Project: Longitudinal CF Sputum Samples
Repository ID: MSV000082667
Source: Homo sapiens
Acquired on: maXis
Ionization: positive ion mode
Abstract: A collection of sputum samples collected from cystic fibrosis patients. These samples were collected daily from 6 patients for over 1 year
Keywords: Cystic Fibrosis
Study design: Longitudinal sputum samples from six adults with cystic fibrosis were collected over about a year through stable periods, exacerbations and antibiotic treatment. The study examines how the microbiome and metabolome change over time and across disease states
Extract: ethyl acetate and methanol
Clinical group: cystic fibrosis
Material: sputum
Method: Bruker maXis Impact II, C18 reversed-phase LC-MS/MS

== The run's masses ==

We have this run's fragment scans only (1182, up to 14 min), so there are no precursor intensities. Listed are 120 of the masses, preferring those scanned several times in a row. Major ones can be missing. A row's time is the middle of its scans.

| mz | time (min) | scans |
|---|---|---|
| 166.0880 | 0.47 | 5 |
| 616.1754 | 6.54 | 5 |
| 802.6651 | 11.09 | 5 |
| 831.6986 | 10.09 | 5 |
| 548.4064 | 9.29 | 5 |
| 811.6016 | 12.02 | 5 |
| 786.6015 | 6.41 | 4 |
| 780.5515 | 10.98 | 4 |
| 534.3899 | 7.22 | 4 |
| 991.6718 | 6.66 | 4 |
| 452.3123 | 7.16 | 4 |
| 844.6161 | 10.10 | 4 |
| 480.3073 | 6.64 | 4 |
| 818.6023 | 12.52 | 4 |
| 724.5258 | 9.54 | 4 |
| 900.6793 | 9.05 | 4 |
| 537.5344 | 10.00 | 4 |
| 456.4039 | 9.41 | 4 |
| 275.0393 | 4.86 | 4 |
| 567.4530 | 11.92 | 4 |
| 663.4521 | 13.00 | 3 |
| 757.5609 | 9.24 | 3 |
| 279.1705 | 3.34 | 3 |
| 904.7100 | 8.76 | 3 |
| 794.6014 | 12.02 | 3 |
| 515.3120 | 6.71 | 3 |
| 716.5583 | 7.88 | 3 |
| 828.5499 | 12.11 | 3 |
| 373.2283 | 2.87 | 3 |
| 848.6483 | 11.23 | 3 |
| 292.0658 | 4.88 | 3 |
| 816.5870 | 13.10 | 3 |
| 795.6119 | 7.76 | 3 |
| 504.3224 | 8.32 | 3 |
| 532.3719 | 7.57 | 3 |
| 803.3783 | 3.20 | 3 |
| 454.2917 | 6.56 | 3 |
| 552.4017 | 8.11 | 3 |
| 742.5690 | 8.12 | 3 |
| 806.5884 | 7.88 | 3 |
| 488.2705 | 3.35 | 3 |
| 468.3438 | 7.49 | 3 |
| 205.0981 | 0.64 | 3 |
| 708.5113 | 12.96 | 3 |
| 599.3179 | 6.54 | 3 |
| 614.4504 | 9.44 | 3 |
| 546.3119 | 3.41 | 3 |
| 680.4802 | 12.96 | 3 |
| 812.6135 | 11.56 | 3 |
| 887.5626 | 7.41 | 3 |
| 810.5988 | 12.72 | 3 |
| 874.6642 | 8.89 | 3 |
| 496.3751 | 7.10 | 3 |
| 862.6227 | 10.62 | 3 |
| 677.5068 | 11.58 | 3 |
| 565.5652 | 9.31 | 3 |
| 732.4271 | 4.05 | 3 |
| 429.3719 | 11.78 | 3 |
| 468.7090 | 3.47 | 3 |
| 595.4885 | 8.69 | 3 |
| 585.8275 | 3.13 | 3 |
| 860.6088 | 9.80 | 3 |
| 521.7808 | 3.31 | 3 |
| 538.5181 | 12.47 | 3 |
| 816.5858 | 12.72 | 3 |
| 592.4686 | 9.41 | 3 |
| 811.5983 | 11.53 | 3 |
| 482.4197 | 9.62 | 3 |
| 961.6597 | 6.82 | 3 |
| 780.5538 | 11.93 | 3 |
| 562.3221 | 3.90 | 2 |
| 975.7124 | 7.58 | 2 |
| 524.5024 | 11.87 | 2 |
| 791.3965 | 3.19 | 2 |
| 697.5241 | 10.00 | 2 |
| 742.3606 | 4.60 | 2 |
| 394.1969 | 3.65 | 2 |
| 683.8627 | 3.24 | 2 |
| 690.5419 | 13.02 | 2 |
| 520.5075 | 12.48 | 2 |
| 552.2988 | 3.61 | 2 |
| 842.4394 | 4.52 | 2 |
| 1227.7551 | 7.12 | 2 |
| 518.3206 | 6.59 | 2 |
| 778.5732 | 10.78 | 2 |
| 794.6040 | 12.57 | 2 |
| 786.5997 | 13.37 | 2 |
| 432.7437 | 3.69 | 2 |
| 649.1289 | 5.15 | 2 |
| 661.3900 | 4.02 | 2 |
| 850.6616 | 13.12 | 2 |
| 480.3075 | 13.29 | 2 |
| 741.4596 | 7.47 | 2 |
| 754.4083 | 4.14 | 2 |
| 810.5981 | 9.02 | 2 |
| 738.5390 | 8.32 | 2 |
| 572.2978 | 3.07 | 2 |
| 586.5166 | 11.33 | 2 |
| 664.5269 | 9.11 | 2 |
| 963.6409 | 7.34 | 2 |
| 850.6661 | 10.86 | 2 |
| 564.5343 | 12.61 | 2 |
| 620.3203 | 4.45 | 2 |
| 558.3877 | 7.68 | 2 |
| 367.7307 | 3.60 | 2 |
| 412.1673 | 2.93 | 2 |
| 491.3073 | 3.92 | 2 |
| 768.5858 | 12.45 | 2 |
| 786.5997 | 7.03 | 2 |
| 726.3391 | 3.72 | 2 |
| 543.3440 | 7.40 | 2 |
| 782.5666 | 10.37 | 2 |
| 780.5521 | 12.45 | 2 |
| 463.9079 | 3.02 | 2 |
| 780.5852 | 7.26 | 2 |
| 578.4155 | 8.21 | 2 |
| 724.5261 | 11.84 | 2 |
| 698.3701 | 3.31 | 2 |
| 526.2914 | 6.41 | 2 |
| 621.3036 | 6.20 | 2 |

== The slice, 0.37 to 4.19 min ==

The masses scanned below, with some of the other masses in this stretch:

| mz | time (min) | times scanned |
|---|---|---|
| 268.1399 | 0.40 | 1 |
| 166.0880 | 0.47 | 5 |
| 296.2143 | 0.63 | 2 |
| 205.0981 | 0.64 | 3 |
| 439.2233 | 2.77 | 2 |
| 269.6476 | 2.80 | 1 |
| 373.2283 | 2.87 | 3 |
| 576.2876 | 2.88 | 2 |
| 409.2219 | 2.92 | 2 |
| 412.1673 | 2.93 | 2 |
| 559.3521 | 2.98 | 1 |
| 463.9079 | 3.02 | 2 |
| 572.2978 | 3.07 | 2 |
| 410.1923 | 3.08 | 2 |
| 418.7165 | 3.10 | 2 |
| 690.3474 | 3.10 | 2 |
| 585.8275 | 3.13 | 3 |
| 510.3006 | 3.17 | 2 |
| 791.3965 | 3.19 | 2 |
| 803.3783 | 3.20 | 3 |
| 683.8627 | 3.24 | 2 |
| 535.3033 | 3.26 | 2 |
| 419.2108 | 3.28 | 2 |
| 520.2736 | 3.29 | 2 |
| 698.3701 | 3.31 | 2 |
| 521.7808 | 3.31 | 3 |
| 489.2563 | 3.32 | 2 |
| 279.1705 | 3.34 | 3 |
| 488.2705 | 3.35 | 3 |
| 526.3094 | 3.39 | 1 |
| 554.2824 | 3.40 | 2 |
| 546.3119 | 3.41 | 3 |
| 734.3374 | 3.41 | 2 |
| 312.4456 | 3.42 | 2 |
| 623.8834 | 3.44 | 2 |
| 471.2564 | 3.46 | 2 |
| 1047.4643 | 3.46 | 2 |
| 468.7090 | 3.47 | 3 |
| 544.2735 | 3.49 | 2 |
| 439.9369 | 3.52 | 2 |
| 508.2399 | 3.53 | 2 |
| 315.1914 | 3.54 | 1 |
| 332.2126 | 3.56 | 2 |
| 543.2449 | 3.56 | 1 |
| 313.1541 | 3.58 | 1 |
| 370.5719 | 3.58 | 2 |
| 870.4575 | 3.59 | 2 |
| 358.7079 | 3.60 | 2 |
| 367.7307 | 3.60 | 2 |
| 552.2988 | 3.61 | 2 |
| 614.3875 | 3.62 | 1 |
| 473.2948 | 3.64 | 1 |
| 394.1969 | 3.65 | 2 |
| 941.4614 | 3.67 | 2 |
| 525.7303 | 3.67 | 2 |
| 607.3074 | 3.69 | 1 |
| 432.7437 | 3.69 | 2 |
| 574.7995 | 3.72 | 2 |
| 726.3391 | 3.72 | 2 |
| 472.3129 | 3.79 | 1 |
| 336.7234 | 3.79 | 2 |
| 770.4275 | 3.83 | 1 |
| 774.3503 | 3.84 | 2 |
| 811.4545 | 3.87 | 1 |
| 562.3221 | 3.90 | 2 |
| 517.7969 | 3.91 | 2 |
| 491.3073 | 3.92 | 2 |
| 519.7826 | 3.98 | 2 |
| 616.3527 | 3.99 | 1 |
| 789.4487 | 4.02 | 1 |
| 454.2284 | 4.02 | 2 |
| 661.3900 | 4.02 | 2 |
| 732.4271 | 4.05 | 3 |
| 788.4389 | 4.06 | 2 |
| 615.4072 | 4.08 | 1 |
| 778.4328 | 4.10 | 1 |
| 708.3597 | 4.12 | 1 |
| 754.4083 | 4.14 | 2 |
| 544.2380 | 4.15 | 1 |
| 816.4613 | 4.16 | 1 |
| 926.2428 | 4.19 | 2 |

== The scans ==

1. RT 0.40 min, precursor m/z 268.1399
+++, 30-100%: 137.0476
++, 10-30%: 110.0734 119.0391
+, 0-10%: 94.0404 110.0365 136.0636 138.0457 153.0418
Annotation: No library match. No formula scored well.

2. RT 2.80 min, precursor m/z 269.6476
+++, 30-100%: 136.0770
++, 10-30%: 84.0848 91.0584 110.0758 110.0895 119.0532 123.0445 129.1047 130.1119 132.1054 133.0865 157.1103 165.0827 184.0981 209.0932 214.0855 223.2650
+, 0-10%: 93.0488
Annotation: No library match. No formula scored well.

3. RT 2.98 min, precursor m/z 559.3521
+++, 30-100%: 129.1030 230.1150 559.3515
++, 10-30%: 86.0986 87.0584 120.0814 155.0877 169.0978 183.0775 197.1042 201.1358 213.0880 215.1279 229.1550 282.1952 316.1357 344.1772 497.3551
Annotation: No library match. No formula scored well. Fragments with one fitting formula: 129.1030 C6H13N2O+, 120.0814 C8H10N+. Possible markers: 120.0814 (phenylalanine immonium).

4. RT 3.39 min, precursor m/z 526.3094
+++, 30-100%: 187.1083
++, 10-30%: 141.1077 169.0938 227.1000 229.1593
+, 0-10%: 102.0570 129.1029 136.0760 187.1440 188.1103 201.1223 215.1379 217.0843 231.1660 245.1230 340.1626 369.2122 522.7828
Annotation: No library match. No formula scored well. Fragments with one fitting formula: 136.0760 C8H10NO+, 129.1029 C6H13N2O+.

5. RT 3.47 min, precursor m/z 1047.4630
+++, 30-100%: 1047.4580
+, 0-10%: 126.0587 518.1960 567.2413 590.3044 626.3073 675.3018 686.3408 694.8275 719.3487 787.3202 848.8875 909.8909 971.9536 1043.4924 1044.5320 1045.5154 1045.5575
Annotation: Ion formula probably C46H67N10O18+. Another ion of the same compound would help confirm this. Confidence 0.62.

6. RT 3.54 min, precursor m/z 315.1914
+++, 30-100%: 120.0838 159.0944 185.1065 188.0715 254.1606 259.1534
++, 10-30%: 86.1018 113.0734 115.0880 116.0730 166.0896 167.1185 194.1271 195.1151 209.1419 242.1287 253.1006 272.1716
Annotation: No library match. No formula scored well. Fragments with one fitting formula: 167.1185 C9H15N2O+.

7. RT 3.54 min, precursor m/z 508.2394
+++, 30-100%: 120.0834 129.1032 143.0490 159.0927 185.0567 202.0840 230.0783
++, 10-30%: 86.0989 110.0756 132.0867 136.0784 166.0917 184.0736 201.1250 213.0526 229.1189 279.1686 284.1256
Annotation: Likely formula C23H33N5O8 ([M+H]+, ion C23H34N5O8+). Confidence 0.87. Likely class: Polypeptides.
Assigned peaks:
- 279.1686 C15H23N2O3+
- 229.1189 C10H17N2O4+
- 201.1250 C12H15N3+•
- 185.0567 C10H7N3O+•
- 143.0490 C10H7O+
Possible structures for C23H33N5O8 [M+H]+ (probability):
- 0.07 CC(C)CC(NC(=O)C(CC(=O)O)NC(=O)C(N)CC(N)=O)C(=O)NC(Cc1ccccc1)C(=O)O (in silico)
- 0.03 CCC(C)C(NC(=O)C(CC(=O)O)NC(=O)C(N)CC(N)=O)C(=O)NC(Cc1ccccc1)C(=O)O (in silico)
- 0.90 other

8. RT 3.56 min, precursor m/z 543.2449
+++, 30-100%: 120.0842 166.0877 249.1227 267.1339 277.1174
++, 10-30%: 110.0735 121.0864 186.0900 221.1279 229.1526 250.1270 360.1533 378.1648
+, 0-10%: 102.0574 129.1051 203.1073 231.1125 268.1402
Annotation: Likely formula C27H34N4O8 ([M+H]+, ion C27H35N4O8+). This scan alone may not settle the call. Confidence 0.78.
Assigned peaks:
- 378.1648 C18H24N3O6+
- 360.1533 C18H22N3O5+
- 277.1174 C14H17N2O4+
- 267.1339 C13H19N2O4+
- 249.1227 C13H17N2O3+
- 231.1125 C13H15N2O2+
- 229.1526 C11H21N2O3+
- 221.1279 C12H17N2O2+
- 203.1073 C13H15O2+
- 186.0900 C12H12NO+

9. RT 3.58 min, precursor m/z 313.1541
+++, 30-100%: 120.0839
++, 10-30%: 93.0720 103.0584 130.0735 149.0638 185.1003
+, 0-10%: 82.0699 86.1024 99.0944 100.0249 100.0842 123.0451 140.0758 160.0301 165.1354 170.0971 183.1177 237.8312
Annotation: Composition C18H21N2O3+; not identified further. Some main peaks are unassigned, so the spectrum may be mixed.

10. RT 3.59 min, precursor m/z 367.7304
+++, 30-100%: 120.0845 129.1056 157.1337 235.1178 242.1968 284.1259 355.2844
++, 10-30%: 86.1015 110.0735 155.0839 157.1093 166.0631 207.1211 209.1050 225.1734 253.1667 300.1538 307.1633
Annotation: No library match. No formula scored well. Fragments with one fitting formula: 157.1337 C8H17N2O+.

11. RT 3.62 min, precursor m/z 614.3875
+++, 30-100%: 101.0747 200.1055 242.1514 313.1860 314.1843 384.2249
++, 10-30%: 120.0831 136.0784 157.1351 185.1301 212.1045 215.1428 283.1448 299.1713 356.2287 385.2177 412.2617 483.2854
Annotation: Likely formula C28H51N7O8 ([M+H]+, ion C28H52N7O8+). Confidence 0.85. Likely class: Carboxylic acids and derivatives.
Assigned peaks:
- 483.2854 C26H37N5O4+•
- 412.2617 C17H38N3O8+
- 385.2177 C16H29N6O5+
- 314.1843 C18H24N3O2+
- 299.1713 C13H23N4O4+
- 283.1448 C17H19N2O2+
- 215.1428 C15H19O+
- 200.1055 C13H14NO+

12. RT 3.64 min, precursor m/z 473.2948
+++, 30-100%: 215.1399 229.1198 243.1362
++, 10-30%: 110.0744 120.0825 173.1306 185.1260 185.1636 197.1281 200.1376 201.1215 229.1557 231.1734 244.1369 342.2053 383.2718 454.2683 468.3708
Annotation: Ion formula probably C22H41N4O7+. This scan alone may not settle the call. Confidence 0.76.
Assigned peaks:
- 342.2053 C21H28NO3+
- 231.1734 C16H23O+
- 229.1557 C14H19N3+•
- 229.1198 C13H15N3O+•
- 215.1399 C10H19N2O3+
- 201.1215 C9H17N2O3+
- 200.1376 C9H18N3O2+
- 197.1281 C10H17N2O2+
- 185.1636 C10H21N2O+

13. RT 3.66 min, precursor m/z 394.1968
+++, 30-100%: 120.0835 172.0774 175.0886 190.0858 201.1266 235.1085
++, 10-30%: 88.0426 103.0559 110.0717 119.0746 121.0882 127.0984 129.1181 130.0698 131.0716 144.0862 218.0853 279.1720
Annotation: Likely formula C19H27N3O6 ([M+H]+, ion C19H28N3O6+).

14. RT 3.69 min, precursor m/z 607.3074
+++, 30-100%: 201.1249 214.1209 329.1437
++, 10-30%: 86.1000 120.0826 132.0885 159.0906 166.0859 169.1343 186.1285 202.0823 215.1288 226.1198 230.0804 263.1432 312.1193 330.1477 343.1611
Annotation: Ion formula probably C28H43N6O9+. Confidence 0.59.
Assigned peaks:
- 343.1611 C14H23N4O6+
- 329.1437 C13H21N4O6+
- 312.1193 C13H18N3O6+
- 263.1432 C19H19O+
- 230.0804 C13H12NO3+
- 215.1288 C12H15N4+
- 202.0823 C7H12N3O4+
- 201.1249 C12H15N3+•
- 166.0859 C9H12NO2+
- 159.0906 C10H11N2+
Possible structures for C28H42N6O9 [M+H]+ (probability):
- 0.08 CC(C)CC(N)C(=O)NC(CC(=O)O)C(=O)NC(CC(N)=O)C(=O)NC(C(=O)NC(Cc1ccccc1)C(=O)O)C(C)C (in silico)
- 0.04 CCC(C)C(NC(=O)C(CC(=O)O)NC(=O)C(CC(N)=O)NC(=O)C(N)C(C)C)C(=O)NC(Cc1ccccc1)C(=O)O (in silico)
- 0.88 other

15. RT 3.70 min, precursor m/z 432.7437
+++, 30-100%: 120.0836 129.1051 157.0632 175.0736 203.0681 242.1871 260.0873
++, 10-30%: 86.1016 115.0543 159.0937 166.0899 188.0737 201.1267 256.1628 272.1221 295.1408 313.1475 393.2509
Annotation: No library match. No formula scored well. Fragments with one fitting formula: 115.0543 C9H7+.

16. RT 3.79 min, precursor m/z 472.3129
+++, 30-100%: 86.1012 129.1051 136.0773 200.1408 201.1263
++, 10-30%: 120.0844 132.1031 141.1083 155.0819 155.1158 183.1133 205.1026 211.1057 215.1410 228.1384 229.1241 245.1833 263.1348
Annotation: Ion formula probably C22H42N5O6+. This scan alone may not settle the call. Confidence 0.79.
Assigned peaks:
- 263.1348 C9H19N4O5+
- 228.1384 C15H18NO+
- 215.1410 C13H17N3+•
- 201.1263 C14H17O+
- 183.1133 C9H15N2O2+
- 155.0819 C7H11N2O2+

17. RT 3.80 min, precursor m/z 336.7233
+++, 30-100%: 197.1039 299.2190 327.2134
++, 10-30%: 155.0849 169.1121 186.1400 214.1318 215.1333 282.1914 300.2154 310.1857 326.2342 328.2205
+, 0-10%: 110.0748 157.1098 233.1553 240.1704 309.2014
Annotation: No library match. No formula scored well.

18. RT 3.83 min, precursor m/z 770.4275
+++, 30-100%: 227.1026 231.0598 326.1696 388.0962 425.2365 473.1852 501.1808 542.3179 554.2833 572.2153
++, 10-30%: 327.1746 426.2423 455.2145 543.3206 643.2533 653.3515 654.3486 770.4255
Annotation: Likely formula C35H59N7O12 ([M+H]+, ion C35H60N7O12+). Confidence 0.86.
Assigned peaks:
- 770.4255 C35H60N7O12+ precursor
- 572.2153 C23H34N5O12+
- 554.2833 C25H40N5O9+
- 501.1808 C20H29N4O11+
- 455.2145 C20H31N4O8+
- 231.0598 C8H11N2O6+

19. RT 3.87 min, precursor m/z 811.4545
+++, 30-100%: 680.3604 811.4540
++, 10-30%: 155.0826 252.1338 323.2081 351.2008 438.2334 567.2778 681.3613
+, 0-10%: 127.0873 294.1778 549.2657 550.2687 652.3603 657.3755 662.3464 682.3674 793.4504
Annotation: Ion formula probably C37H63N8O12+. Confidence 0.59.
Assigned peaks:
- 811.4540 C37H63N8O12+ precursor
- 550.2687 C22H40N5O11+
- 323.2081 C16H27N4O3+
- 252.1338 C12H18N3O3+
- 127.0873 C6H11N2O+

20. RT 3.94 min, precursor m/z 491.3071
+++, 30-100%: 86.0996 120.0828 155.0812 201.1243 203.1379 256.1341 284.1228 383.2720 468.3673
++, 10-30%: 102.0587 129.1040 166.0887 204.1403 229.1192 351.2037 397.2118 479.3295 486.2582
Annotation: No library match. No formula scored well.

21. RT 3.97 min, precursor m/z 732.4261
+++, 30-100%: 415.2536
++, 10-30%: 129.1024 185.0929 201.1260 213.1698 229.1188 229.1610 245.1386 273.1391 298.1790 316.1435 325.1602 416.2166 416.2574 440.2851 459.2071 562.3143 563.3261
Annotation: Likely formula C36H57N7O9 ([M+H]+, ion C36H58N7O9+). This scan alone may not settle the call. Confidence 0.82.
Assigned peaks:
- 459.2071 C19H31N4O9+
- 416.2166 C22H30N3O5+
- 415.2536 C19H35N4O6+
- 298.1790 C19H24NO2+
- 213.1698 C10H21N4O+
- 201.1260 C14H17O+
- 129.1024 C6H13N2O+

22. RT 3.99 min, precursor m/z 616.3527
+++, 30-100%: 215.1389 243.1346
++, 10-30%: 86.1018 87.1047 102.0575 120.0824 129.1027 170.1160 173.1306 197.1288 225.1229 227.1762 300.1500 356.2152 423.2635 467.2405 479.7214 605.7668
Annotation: Ion formula probably C28H50N5O10+. This scan alone may not settle the call. Confidence 0.78.
Assigned peaks:
- 423.2635 C26H35N2O3+
- 243.1346 C11H19N2O4+
- 227.1762 C12H23N2O2+
- 225.1229 C11H17N2O3+
- 215.1389 C10H19N2O3+
- 197.1288 C10H17N2O2+
- 129.1027 C6H13N2O+

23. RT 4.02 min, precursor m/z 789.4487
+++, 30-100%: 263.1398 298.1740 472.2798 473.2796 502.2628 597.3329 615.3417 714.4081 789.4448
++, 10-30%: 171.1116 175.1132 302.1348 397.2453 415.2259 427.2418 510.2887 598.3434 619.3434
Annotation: Likely formula C38H60N8O10 ([M+H]+, ion C38H61N8O10+). Confidence 0.89. Likely class: Polypeptides. This scan alone may not settle the call.
Assigned peaks:
- 789.4448 C38H61N8O10+ precursor
- 714.4081 C37H56N5O9+
- 472.2798 C26H38N3O5+
- 263.1398 C14H19N2O3+
- 171.1116 C8H15N2O2+

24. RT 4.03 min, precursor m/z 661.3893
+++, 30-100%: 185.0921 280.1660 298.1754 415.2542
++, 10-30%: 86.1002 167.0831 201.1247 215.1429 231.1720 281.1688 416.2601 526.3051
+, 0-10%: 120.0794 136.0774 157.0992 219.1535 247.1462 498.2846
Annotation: Likely formula C33H52N6O8 ([M+H]+, ion C33H53N6O8+). Confidence 0.77.
Assigned peaks:
- 415.2542 C19H35N4O6+
- 298.1754 C14H24N3O4+
- 247.1462 C19H19+
- 231.1720 C14H21N3+•
- 215.1429 C15H19O+
- 201.1247 C12H15N3+•
- 185.0921 C8H13N2O3+
- 120.0794 C8H10N+
Possible structures for C33H52N6O8 [M+H]+ (probability):
- 0.12 CC(C)CC(NC(=O)C(CO)NC(=O)C1CCCN1C(=O)C(Cc1ccccc1)NC(=O)C(N)C(C)C)C(=O)NC(C(=O)O)C(C)C (in silico)
- 0.88 other

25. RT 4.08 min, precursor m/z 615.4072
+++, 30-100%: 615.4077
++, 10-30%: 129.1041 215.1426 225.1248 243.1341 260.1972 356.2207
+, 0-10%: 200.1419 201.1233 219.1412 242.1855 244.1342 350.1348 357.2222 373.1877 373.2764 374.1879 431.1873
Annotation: Ion formula probably C29H55N6O8+. Confidence 0.59.
Assigned peaks:
- 615.4077 C29H55N6O8+ precursor
- 431.1873 C16H27N6O8+
- 374.1879 C14H26N6O6+•
- 356.2207 C19H32O6+•
- 260.1972 C12H26N3O3+
- 244.1342 C15H18NO2+
- 242.1855 C12H24N3O2+
- 225.1248 C14H15N3+•
- 215.1426 C15H19O+
- 201.1233 C9H17N2O3+
- 200.1419 C14H18N+
Possible structures for C29H54N6O8 [M+H]+ (probability):
- 0.10 CCC(C)C(N)C(=O)NC(CCC(=O)O)C(=O)NC(C(=O)NC(CCCCN)C(=O)NC(C(=O)O)C(C)CC)C(C)CC (in silico)
- 0.03 CC(C)CC(N)C(=O)NC(CCC(=O)O)C(=O)NC(CC(C)C)C(=O)NC(CC(C)C)C(=O)NC(CCCCN)C(=O)O
- 0.87 other

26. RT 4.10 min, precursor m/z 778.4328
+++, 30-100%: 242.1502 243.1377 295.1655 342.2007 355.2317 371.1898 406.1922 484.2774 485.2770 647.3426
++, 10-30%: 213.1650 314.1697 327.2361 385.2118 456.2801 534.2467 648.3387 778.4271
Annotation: Likely formula C37H59N7O11 ([M+H]+, ion C37H60N7O11+). Confidence 0.90.
Assigned peaks:
- 778.4271 C37H60N7O11+ precursor
- 534.2467 C26H36N3O9+
- 485.2770 C26H37N4O5+
- 243.1377 C16H19O2+
- 242.1502 C11H20N3O3+

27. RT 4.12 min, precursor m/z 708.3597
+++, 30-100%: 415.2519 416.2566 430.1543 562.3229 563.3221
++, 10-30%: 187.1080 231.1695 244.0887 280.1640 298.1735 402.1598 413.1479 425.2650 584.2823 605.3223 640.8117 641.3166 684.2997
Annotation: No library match. No formula scored well.

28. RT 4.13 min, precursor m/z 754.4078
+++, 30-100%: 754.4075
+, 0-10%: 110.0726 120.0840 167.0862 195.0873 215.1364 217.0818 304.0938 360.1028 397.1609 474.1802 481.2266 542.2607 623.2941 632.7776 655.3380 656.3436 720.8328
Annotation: Likely formula C36H57N7O9 ([M+Na]+, ion C36H57N7NaO9+). Another ion of the same compound would help confirm this. Confidence 0.85.
Assigned peaks:
- 754.4075 C36H57N7NaO9+ precursor
- 655.3380 C31H48N6NaO8+
- 474.1802 C21H29N3NaO8+
- 215.1364 C8H20N2NaO3+
- 195.0873 C8H11N4O2+
- 167.0862 C13H11+

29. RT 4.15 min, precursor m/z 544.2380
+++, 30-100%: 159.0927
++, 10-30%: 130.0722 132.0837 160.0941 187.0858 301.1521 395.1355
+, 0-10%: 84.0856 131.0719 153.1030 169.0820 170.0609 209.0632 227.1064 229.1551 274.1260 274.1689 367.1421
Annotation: Ion formula probably C26H34N5O8+. This scan alone may not settle the call.

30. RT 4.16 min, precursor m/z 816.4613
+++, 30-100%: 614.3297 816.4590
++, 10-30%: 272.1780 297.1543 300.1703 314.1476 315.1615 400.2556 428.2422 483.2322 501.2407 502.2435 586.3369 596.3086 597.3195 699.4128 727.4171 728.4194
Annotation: Ion formula probably C39H62N9O10+. Confidence 0.52.
Assigned peaks:
- 816.4590 C39H62N9O10+ precursor
- 300.1703 C17H22N3O2+

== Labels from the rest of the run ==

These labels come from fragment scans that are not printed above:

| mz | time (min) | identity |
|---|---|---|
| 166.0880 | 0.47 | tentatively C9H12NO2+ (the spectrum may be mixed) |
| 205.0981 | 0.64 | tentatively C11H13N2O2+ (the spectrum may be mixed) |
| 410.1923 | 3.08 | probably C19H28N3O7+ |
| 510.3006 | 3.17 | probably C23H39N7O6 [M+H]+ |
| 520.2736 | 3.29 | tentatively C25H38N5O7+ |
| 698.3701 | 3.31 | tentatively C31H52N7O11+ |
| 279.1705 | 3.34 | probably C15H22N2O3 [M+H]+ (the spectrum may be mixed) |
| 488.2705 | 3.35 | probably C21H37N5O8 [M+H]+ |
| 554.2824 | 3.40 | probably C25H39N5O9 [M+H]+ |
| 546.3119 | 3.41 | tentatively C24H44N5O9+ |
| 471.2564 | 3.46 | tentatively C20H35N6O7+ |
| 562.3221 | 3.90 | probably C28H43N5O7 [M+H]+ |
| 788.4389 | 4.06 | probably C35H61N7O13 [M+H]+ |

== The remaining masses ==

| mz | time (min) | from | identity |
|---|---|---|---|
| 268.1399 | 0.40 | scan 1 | unknown |
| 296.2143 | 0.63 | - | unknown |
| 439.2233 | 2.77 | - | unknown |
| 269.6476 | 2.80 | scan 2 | unknown |
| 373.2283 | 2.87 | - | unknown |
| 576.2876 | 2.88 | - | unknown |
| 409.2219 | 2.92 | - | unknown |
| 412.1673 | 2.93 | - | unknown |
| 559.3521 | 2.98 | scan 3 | unknown |
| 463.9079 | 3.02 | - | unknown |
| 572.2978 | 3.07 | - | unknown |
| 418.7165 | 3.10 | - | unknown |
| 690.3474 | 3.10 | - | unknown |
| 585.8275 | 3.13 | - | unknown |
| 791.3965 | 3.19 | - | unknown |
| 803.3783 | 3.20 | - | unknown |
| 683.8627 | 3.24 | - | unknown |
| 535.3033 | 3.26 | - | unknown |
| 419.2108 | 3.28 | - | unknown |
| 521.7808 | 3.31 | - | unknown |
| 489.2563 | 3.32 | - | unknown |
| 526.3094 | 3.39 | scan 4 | unknown |
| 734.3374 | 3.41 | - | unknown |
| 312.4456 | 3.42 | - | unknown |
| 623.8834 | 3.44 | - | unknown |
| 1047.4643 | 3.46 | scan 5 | tentatively C46H67N10O18+ |
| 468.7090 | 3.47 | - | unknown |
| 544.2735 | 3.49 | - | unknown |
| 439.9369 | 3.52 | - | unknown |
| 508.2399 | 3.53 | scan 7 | probably C23H33N5O8 [M+H]+ |
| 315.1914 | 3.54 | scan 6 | unknown |
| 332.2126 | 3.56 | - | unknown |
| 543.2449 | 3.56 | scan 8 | probably C27H34N4O8 [M+H]+ |
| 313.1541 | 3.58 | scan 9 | probably C18H21N2O3+ (the spectrum may be mixed) |
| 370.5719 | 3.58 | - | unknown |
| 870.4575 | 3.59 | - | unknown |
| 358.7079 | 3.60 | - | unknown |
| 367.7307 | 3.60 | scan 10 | unknown |
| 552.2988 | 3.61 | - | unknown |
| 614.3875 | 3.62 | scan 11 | probably C28H51N7O8 [M+H]+ |
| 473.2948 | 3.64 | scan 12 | tentatively C22H41N4O7+ |
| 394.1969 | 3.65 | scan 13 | probably C19H27N3O6 [M+H]+ |
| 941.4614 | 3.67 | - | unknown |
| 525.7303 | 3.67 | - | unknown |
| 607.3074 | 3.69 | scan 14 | tentatively C28H43N6O9+ |
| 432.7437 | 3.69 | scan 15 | unknown |
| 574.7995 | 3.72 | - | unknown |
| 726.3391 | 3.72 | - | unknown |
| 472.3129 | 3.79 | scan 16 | tentatively C22H42N5O6+ |
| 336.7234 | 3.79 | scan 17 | unknown |
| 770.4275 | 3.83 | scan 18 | probably C35H59N7O12 [M+H]+ |
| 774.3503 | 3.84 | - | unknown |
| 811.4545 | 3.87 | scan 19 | tentatively C37H63N8O12+ |
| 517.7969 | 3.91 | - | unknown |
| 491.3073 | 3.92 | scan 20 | unknown |
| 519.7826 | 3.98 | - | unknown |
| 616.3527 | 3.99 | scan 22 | tentatively C28H50N5O10+ |
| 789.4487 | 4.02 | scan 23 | probably C38H60N8O10 [M+H]+ |
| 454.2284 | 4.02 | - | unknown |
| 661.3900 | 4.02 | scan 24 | probably C33H52N6O8 [M+H]+ |
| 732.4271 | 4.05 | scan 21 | probably C36H57N7O9 [M+H]+ |
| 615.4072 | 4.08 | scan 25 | tentatively C29H55N6O8+ |
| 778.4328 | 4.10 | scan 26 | probably C37H59N7O11 [M+H]+ |
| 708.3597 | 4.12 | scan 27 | unknown |
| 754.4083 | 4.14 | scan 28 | probably C36H57N7O9 [M+Na]+ |
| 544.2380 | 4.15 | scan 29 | tentatively C26H34N5O8+ |
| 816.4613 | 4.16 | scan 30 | tentatively C39H62N9O10+ |
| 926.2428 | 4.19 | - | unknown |